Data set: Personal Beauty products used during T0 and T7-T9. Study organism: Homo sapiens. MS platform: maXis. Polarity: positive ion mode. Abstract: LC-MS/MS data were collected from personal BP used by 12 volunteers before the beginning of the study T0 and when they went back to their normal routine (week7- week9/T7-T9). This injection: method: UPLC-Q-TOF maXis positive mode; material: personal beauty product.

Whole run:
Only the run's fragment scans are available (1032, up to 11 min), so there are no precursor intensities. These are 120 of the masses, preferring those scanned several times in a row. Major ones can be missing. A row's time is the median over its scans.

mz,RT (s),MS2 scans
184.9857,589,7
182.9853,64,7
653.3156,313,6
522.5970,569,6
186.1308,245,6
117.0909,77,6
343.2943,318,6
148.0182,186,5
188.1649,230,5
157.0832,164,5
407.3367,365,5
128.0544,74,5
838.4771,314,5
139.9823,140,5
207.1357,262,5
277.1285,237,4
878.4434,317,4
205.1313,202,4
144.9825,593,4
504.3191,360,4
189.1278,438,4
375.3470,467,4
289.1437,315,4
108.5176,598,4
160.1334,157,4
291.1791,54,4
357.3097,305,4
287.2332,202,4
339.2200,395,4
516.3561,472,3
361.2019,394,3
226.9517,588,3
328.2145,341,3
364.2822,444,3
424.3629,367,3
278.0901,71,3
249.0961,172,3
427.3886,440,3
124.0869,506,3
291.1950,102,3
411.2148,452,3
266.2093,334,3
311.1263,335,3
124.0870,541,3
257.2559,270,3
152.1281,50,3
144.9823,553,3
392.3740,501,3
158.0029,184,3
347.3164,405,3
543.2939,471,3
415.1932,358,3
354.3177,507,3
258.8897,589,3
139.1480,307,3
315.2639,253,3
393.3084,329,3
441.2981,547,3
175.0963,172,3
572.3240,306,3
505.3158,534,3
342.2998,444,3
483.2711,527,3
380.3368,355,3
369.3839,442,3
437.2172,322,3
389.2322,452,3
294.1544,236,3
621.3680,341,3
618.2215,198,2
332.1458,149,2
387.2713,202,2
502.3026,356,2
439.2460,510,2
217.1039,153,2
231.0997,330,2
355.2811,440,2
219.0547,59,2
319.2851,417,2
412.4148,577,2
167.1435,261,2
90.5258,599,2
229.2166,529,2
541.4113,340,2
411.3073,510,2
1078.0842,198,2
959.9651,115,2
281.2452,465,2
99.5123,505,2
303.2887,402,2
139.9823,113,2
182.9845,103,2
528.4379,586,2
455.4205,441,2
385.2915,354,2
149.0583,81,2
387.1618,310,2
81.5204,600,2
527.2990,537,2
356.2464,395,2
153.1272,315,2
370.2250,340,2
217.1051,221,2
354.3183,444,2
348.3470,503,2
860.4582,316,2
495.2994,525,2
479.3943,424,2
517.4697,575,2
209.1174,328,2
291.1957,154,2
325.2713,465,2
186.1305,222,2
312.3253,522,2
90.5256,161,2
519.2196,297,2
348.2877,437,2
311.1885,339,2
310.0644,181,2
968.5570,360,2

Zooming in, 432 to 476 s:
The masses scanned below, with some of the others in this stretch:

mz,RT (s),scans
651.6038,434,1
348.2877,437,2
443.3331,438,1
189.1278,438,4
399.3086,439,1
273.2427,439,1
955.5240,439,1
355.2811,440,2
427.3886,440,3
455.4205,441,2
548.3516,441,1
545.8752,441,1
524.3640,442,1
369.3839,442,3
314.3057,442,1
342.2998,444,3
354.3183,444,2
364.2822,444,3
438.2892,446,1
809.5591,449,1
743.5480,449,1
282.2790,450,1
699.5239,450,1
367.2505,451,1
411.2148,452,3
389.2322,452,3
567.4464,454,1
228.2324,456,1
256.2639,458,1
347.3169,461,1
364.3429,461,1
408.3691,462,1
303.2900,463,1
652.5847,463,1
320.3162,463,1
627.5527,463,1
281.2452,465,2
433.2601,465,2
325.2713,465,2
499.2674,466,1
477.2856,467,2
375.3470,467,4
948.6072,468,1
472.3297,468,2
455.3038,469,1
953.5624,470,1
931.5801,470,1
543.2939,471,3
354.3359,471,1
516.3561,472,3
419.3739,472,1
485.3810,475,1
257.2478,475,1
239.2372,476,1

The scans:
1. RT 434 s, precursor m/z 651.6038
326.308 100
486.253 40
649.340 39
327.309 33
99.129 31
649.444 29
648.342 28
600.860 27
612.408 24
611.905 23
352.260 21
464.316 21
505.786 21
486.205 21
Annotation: Ion formula probably C40H79N2O4+. Much of the strong signal is not assigned to this ion.

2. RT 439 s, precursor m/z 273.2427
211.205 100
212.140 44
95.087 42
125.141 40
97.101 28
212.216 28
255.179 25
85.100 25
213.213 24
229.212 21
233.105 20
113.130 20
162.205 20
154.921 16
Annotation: Ion C16H33O3+, likely [M+H]+ of C16H32O3; structure open.

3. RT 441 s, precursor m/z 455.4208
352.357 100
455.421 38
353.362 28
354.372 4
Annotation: Ion formula probably C27H55N2O3+. A better scan would help confirm this.
Peak assignments: 455.421 = precursor | 354.372 = C23H48NO+ (loss of C4H7NO2) | 352.357 = C23H46NO+ (loss of C4H9NO2)
Structure candidates for C27H55N2O3 [M+H]+, most likely first: carboxymethyl-[3-(icosanoylamino)propyl]-dimethylazanium, CCCCCCCCCCCCCCCCCCCC(=O)NCCC[N+](C)(C)CC(=O)O: 0.28 | other: 0.72

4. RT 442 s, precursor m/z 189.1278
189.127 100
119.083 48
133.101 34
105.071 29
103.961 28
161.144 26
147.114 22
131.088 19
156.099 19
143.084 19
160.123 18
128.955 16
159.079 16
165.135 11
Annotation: Ion formula probably C13H17O+. Much of the strong signal is not assigned to this ion.

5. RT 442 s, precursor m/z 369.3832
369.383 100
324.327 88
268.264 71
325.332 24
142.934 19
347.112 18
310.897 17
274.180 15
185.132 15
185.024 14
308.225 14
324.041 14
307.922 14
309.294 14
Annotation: Ion formula probably C23H49N2O+.

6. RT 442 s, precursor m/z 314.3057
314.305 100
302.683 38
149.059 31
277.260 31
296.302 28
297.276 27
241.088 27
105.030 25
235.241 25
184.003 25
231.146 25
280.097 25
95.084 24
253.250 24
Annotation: Ion formula probably C19H40NO2+. Much of the strong signal is not assigned to this ion.

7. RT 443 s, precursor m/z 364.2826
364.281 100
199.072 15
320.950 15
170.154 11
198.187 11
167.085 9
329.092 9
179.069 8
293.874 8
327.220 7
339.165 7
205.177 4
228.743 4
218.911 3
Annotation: The ion is C20H39NNaO3+. This ion alone may not settle the call.

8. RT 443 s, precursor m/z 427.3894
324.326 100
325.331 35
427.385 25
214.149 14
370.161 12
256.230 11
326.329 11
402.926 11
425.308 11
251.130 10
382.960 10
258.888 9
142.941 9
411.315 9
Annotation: Candidate ion formulas, none certain: C25H51N2O3+, score 0.15.

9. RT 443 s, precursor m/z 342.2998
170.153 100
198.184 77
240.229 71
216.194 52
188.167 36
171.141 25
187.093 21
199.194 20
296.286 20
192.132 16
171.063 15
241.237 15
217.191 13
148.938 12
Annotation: Ion formula probably C20H40NO3+.

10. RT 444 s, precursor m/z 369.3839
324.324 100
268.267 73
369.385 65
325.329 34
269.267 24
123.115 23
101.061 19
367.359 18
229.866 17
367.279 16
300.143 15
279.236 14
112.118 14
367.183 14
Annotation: Ion formula probably C23H49N2O+. Much of the strong signal is not assigned to this ion.

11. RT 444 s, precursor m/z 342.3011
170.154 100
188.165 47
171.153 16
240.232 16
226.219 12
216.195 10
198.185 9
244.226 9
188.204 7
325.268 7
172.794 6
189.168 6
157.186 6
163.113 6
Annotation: The ion is C20H40NO3+.
Peak assignments: 244.226 = C14H30NO2+ (loss of C6H10O) | 240.232 = C15H30NO+ (loss of C5H10O2) | 216.195 = C12H26NO2+ (loss of C8H14O) | 198.185 = C12H24NO+ (loss of C8H16O2) | 188.165 = C10H22NO2+ (loss of C10H18O) | 170.154 = C10H20NO+ (loss of C10H20O2) | 163.113 = C11H15O+

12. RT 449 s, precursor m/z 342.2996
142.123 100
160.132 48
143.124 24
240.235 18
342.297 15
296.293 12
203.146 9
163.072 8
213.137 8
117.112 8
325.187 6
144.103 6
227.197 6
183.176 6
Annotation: Ion C20H40NO3+, likely [M+H]+ of C20H39NO3; structure open.
Peak assignments: 342.297 = precursor | 296.293 = C19H38NO+ (loss of CH2O2) | 160.132 = C8H18NO2+ (loss of C12H22O) | 142.123 = C8H16NO+
Structure candidates for C20H39NO3 [M+H]+, most likely first: 8-(dodecanoylamino)octanoic acid, CCCCCCCCCCCC(=O)NCCCCCCCC(=O)O: 0.38 | other: 0.62

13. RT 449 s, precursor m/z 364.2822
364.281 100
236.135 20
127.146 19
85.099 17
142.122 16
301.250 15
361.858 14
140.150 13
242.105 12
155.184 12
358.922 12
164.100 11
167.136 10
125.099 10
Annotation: Comes out with scan 12, and the two masses fit one molecule, C20H39NO3, as [M+H]+ there and [M+Na]+ here. So this ion is probably C20H39NNaO3+.

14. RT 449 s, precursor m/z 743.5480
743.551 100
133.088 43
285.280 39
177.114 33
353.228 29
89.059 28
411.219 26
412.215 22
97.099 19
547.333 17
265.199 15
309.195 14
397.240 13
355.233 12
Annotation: Low-mass fragments fit 89.059 C4H9O2+.

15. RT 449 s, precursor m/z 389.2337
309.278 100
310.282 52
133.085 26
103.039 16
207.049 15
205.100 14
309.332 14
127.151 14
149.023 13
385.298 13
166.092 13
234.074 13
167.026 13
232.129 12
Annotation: Precursor loses SO3 to 309.278. Low-mass fragments fit 103.039 C4H7O3+.

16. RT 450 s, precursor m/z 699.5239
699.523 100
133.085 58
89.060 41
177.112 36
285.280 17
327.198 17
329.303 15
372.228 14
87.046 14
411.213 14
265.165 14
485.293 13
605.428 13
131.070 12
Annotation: Low-mass fragments fit 89.060 C4H9O2+.

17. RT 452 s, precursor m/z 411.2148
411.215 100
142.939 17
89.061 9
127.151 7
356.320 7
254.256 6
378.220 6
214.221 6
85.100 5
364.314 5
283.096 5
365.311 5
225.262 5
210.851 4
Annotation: Low-mass fragments fit 89.061 C4H9O2+, 85.100 C6H13+.

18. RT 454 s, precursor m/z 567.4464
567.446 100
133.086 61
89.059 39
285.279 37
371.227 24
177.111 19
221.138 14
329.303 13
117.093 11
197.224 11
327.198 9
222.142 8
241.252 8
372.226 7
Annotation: Ion C30H63O9+, likely [M+H]+ of C30H62O9; structure open. Likely class: Organooxygen compounds.
Peak assignments: 567.446 = precursor | 371.227 = C16H35O9+ (loss of C14H28) | 329.303 = C20H41O3+ | 327.198 = C14H31O8+ | 285.279 = C18H37O2+ | 241.252 = C16H33O+ | 221.138 = C10H21O5+ | 177.111 = C8H17O4+ | 133.086 = C6H13O3+ | 89.059 = C4H9O2+
Structure candidates for C30H62O9 [M+H]+, most likely first: CCCCCCCCCCCCCCOCCOCCOCCOCCOCCOCCOCCOCCO: 0.49 | other: 0.51

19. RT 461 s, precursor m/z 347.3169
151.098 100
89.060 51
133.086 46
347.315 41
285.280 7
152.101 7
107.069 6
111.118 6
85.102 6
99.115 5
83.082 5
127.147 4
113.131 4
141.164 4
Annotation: The ion is C20H43O4+. Likely class: Organooxygen compounds.
Peak assignments: 347.315 = precursor | 285.280 = C18H37O2+ (loss of C2H6O2) | 151.098 = C6H15O4+ (loss of C14H28) | 127.147 = C9H19+ | 113.131 = C8H17+ | 107.069 = C4H11O3+ | 85.102 = C6H13+

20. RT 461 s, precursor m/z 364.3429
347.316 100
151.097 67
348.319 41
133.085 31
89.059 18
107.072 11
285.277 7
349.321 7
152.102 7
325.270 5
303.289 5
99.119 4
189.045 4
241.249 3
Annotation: Ion C20H46NO4+, likely [M+NH4]+ of C20H42O4; structure open. Likely class: Organooxygen compounds.
Peak assignments: 347.316 = C20H43O4+ (loss of NH3) | 303.289 = C18H39O3+ (loss of C2H7NO) | 285.277 = C18H37O2+ | 151.097 = C6H15O4+
Structure candidates for C20H42O4 [M+NH4]+, most likely first: 2-[2-(2-tetradecoxyethoxy)ethoxy]ethanol, CCCCCCCCCCCCCCOCCOCCOCCO: 0.47 | other: 0.53

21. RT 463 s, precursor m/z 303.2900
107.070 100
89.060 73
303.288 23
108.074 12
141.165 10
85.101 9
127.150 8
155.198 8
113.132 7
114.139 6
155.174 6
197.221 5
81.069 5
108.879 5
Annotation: [M+H]+ of C18H38O3; a weak lead is 2-(2-tetradecoxyethoxy)ethanol, CCCCCCCCCCCCCCOCCOCCO or something close to it.
Peak assignments: 303.288 = precursor | 113.132 = C8H17+ (loss of C10H22O3) | 107.070 = C4H11O3+ (loss of C14H28) | 85.101 = C6H13+ | 81.069 = C6H9+

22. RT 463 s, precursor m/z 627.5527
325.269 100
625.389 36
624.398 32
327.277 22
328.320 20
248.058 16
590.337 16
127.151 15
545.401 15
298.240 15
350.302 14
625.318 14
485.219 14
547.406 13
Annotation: Comes out with scan 21, and together they fit one molecule, C18H38O3, as [M+H]+ there and [2M+Na]+ here. So this ion is probably C36H76NaO6+.

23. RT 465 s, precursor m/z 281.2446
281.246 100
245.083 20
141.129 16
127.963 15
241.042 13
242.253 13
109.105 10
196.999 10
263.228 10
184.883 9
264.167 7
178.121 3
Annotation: Ion formula probably C16H34NaO2+. This ion alone may not settle the call.

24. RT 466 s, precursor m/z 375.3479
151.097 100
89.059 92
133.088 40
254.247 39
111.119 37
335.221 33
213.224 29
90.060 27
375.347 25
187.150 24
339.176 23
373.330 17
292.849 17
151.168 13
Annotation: Ion formula probably C22H47O4+. A better scan would help confirm this.

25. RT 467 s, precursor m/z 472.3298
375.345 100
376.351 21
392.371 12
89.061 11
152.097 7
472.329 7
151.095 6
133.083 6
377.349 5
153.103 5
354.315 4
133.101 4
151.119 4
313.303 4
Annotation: Ion formula probably C22H50NO7S+. This ion alone may not settle the call.
Peak assignments: 472.329 = precursor | 375.345 = C22H47O4+ (loss of H3NO3S) | 151.095 = C6H15O4+ | 133.101 = C10H13+

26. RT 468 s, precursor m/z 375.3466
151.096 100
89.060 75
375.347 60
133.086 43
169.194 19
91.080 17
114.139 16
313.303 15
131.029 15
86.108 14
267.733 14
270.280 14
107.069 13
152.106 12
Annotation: [M+H]+ of C22H46O4; a weak lead is 2-[2-(2-hexadecoxyethoxy)ethoxy]ethanol, CCCCCCCCCCCCCCCCOCCOCCOCCO or something close to it.
Peak assignments: 375.347 = precursor | 169.194 = C12H25+ | 151.096 = C6H15O4+ | 107.069 = C4H11O3+

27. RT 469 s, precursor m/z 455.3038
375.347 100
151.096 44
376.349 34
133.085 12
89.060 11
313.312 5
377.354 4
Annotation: Ion C22H47O7S+, likely [M+H]+ of C22H46O7S; structure open. Likely class: Organic sulfuric acids and derivatives.
Peak assignments: 375.347 = C22H47O4+ (loss of SO3) | 313.312 = C20H41O2+ (loss of C2H6O5S) | 151.096 = C6H15O4+ | 133.085 = C6H13O3+ | 89.060 = C4H9O2+
Structure candidates for C22H46O7S [M+H]+, most likely first: 2-[2-(2-hexadecoxyethoxy)ethoxy]ethyl hydrogen sulfate, CCCCCCCCCCCCCCCCOCCOCCOCCOS(=O)(=O)O: 0.46 | other: 0.54

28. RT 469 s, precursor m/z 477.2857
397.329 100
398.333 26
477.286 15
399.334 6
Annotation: Elutes with scan 27, and the two masses fit one molecule, C22H46O7S, as [M+H]+ there and [M+Na]+ here. [M+Na]+ of C22H46O7S; a weak lead is 2-[2-(2-hexadecoxyethoxy)ethoxy]ethyl hydrogen sulfate, CCCCCCCCCCCCCCCCOCCOCCOCCOS(=O)(=O)O or something close to it. Likely class: Organic sulfuric acids and derivatives.
Peak assignments: 477.286 = precursor | 397.329 = C22H46NaO4+ (loss of SO3)

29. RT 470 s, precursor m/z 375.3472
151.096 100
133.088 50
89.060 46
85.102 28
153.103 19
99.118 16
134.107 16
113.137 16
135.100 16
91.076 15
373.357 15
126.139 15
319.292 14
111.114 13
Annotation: Ion C22H47O4+, likely [M+H]+ of C22H46O4; structure open.
Peak assignments: 151.096 = C6H15O4+ | 135.100 = C6H15O3+ | 99.118 = C7H15+ | 91.076 = C4H11O2+ | 85.102 = C6H13+
Structure candidates for C22H46O4 [M+H]+, most likely first: 2-[2-(2-hexadecoxyethoxy)ethoxy]ethanol, CCCCCCCCCCCCCCCCOCCOCCOCCO: 0.38 | 2-(3-hexadecoxy-2-methoxypropoxy)ethanol, CCCCCCCCCCCCCCCCOCC(COCCO)OC: 0.03 | other: 0.59

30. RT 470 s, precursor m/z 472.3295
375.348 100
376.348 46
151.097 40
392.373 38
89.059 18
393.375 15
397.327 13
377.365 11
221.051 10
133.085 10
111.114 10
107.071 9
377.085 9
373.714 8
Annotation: Elutes with scan 28, and the two masses fit one molecule, C22H46O7S, as [M+Na]+ there and [M+NH4]+ here. The ion is then C22H50NO7S+.
Peak assignments: 375.348 = C22H47O4+ (loss of H3NO3S) | 151.097 = C6H15O4+ | 133.085 = C6H13O3+ | 107.071 = C4H11O3+ | 89.059 = C4H9O2+

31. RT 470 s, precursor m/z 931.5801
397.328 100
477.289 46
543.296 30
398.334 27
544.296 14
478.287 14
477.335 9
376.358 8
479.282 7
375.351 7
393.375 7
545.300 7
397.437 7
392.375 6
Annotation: Elutes with scan 28, and together they fit one molecule, C22H46O7S, as [M+Na]+ there and [2M+Na]+ here. That would make the ion C44H92NaO14S2+.
Peak assignments: 397.437 = C27H57O+ | 393.375 = C26H49O2+

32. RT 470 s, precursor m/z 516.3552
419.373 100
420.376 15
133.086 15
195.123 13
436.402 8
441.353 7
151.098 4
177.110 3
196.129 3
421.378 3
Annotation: [M+NH4]+ of C24H50O8S; a weak lead is CCCCCCCCCCCCCCCCOCCOCCOCCOCCOS(=O)(=O)O or something close to it. Likely class: Organic sulfuric acids and derivatives.
Peak assignments: 419.373 = C24H51O5+ (loss of H3NO3S) | 195.123 = C8H19O5+ | 133.086 = C6H13O3+

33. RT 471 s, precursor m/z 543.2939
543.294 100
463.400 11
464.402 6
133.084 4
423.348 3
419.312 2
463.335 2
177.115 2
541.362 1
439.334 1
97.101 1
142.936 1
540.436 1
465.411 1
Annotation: Elutes with scan 32, and together they fit one molecule, C24H50O8S, as [M+NH4]+ there and [M+2Na-H]+ here. From this scan alone: Precursor loses SO3 to 463.335. Low-mass fragments fit 97.101 C7H13+.

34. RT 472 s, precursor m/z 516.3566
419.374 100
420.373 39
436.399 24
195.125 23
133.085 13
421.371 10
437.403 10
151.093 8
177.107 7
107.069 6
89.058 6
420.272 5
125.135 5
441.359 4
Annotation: Ion formula probably C24H54NO8S+.
Peak assignments: 419.374 = C24H51O5+ (loss of H3NO3S) | 133.085 = C6H13O3+ | 107.069 = C4H11O3+ | 89.058 = C4H9O2+

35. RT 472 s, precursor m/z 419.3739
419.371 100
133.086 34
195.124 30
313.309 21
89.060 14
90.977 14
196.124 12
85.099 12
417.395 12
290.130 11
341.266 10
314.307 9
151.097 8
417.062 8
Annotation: Ion C24H51O5+, likely [M+H]+ of C24H50O5; structure open.
Peak assignments: 419.371 = precursor | 313.309 = C20H41O2+ (loss of C4H10O3) | 195.124 = C8H19O5+ | 151.097 = C6H15O4+
Structure candidates for C24H50O5 [M+H]+, most likely first: 2-[2-[2-(2-hexadecoxyethoxy)ethoxy]ethoxy]ethanol, CCCCCCCCCCCCCCCCOCCOCCOCCOCCO: 0.46 | other: 0.54

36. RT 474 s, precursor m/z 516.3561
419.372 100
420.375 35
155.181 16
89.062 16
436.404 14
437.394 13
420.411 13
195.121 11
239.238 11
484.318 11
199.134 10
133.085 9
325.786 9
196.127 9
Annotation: [M+NH4]+ of C24H50O8S; a weak lead is CCCCCCCCCCCCCCCCOCCOCCOCCOCCOS(=O)(=O)O or something close to it. Likely class: Organic sulfuric acids and derivatives. A better scan would help confirm this.
Peak assignments: 419.372 = C24H51O5+ (loss of H3NO3S) | 239.238 = C16H31O+ | 199.134 = C11H19O3+ | 133.085 = C6H13O3+

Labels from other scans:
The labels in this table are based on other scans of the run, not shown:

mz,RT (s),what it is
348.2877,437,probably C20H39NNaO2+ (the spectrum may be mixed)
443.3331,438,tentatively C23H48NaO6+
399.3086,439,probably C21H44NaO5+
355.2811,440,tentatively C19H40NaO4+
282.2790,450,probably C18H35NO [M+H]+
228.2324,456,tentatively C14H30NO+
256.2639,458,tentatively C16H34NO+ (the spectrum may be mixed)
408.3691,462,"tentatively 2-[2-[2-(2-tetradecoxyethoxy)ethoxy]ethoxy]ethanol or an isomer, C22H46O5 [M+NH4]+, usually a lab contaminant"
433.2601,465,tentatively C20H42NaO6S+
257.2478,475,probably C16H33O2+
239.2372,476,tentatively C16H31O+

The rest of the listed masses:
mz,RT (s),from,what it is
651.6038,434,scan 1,tentatively C40H79N2O4+ (the spectrum may be mixed)
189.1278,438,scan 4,tentatively C13H17O+ (the spectrum may be mixed)
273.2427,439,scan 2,probably C16H32O3 [M+H]+
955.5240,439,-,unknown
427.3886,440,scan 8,unknown
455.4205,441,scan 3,tentatively C27H55N2O3+
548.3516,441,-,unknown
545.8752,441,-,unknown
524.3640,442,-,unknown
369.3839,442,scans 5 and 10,tentatively C23H49N2O+
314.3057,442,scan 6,tentatively C19H40NO2+ (the spectrum may be mixed)
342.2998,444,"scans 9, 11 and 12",probably C20H39NO3 [M+H]+
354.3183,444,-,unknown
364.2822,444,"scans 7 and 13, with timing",probably [M+Na]+ of the molecule that gives 342.2998 (C20H39NO3)
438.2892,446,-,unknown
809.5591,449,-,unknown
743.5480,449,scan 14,unknown
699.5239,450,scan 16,unknown
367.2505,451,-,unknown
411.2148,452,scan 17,unknown
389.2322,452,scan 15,unknown
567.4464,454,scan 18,probably C30H62O9 [M+H]+
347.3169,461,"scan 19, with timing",probably [M+H]+ of the molecule that gives 364.3429 (C20H42O4)
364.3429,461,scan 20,probably C20H42O4 [M+NH4]+
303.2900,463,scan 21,"tentatively 2-(2-tetradecoxyethoxy)ethanol or an isomer, C18H38O3 [M+H]+, usually a lab contaminant"
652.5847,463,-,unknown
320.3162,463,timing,"probably [M+NH4]+ of the molecule that gives 303.2900 (tentatively 2-(2-tetradecoxyethoxy)ethanol or an isomer), usually a lab contaminant"
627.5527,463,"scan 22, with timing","probably [2M+Na]+ of the molecule that gives 303.2900 (tentatively 2-(2-tetradecoxyethoxy)ethanol or an isomer), usually a lab contaminant"
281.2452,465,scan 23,tentatively C16H34NaO2+
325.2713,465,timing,"probably [M+Na]+ of the molecule that gives 303.2900 (tentatively 2-(2-tetradecoxyethoxy)ethanol or an isomer), usually a lab contaminant"
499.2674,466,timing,"probably [M+2Na-H]+ of the molecule that gives 477.2856 (C22H46O7S), usually a lab contaminant"
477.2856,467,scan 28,"tentatively 2-[2-(2-hexadecoxyethoxy)ethoxy]ethyl hydrogen sulfate or an isomer, C22H46O7S [M+Na]+, usually a lab contaminant"
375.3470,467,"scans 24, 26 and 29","tentatively 2-[2-(2-hexadecoxyethoxy)ethoxy]ethanol or an isomer, C22H46O4 [M+H]+, usually a lab contaminant"
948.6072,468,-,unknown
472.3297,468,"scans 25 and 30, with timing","probably [M+NH4]+ of the molecule that gives 477.2856 (C22H46O7S), usually a lab contaminant"
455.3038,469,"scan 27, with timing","probably [M+H]+ of the molecule that gives 477.2856 (C22H46O7S), usually a lab contaminant"
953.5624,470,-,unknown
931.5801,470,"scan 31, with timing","probably [2M+Na]+ of the molecule that gives 477.2856 (C22H46O7S), usually a lab contaminant"
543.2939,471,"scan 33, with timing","probably [M+2Na-H]+ of the molecule that gives 516.3561 (tentatively CCCCCCCCCCCCCCCCOCCOCCOCCOCCOS(=O)(=O)O or an isomer), usually a lab contaminant"
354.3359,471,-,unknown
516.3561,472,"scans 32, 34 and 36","tentatively CCCCCCCCCCCCCCCCOCCOCCOCCOCCOS(=O)(=O)O or an isomer, C24H50O8S [M+NH4]+, usually a lab contaminant"
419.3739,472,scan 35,probably C24H50O5 [M+H]+
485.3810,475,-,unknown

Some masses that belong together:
- At 444 s, 2 masses probably come from one molecule, C20H39NO3: 342.2998 [M+H]+ and 364.2822 [M+Na]+.
- At 461 s, 2 masses probably come from one molecule, C20H42O4: 364.3429 [M+NH4]+ and 347.3169 [M+H]+.
- At 463 s, 4 masses probably come from one molecule, tentatively 2-(2-tetradecoxyethoxy)ethanol or an isomer (C18H38O3), usually a lab contaminant: 303.2900 [M+H]+, 325.2713 [M+Na]+, 320.3162 [M+NH4]+ and 627.5527 [2M+Na]+.
- At 467 s, 5 masses probably come from one molecule, tentatively 2-[2-(2-hexadecoxyethoxy)ethoxy]ethyl hydrogen sulfate or an isomer (C22H46O7S), usually a lab contaminant: 477.2856 [M+Na]+, 455.3038 [M+H]+, 472.3297 [M+NH4]+, 499.2674 [M+2Na-H]+ and 931.5801 [2M+Na]+.
- At 472 s, 2 masses probably come from one molecule, tentatively CCCCCCCCCCCCCCCCOCCOCCOCCOCCOS(=O)(=O)O or an isomer (C24H50O8S), usually a lab contaminant: 516.3561 [M+NH4]+ and 543.2939 [M+2Na-H]+.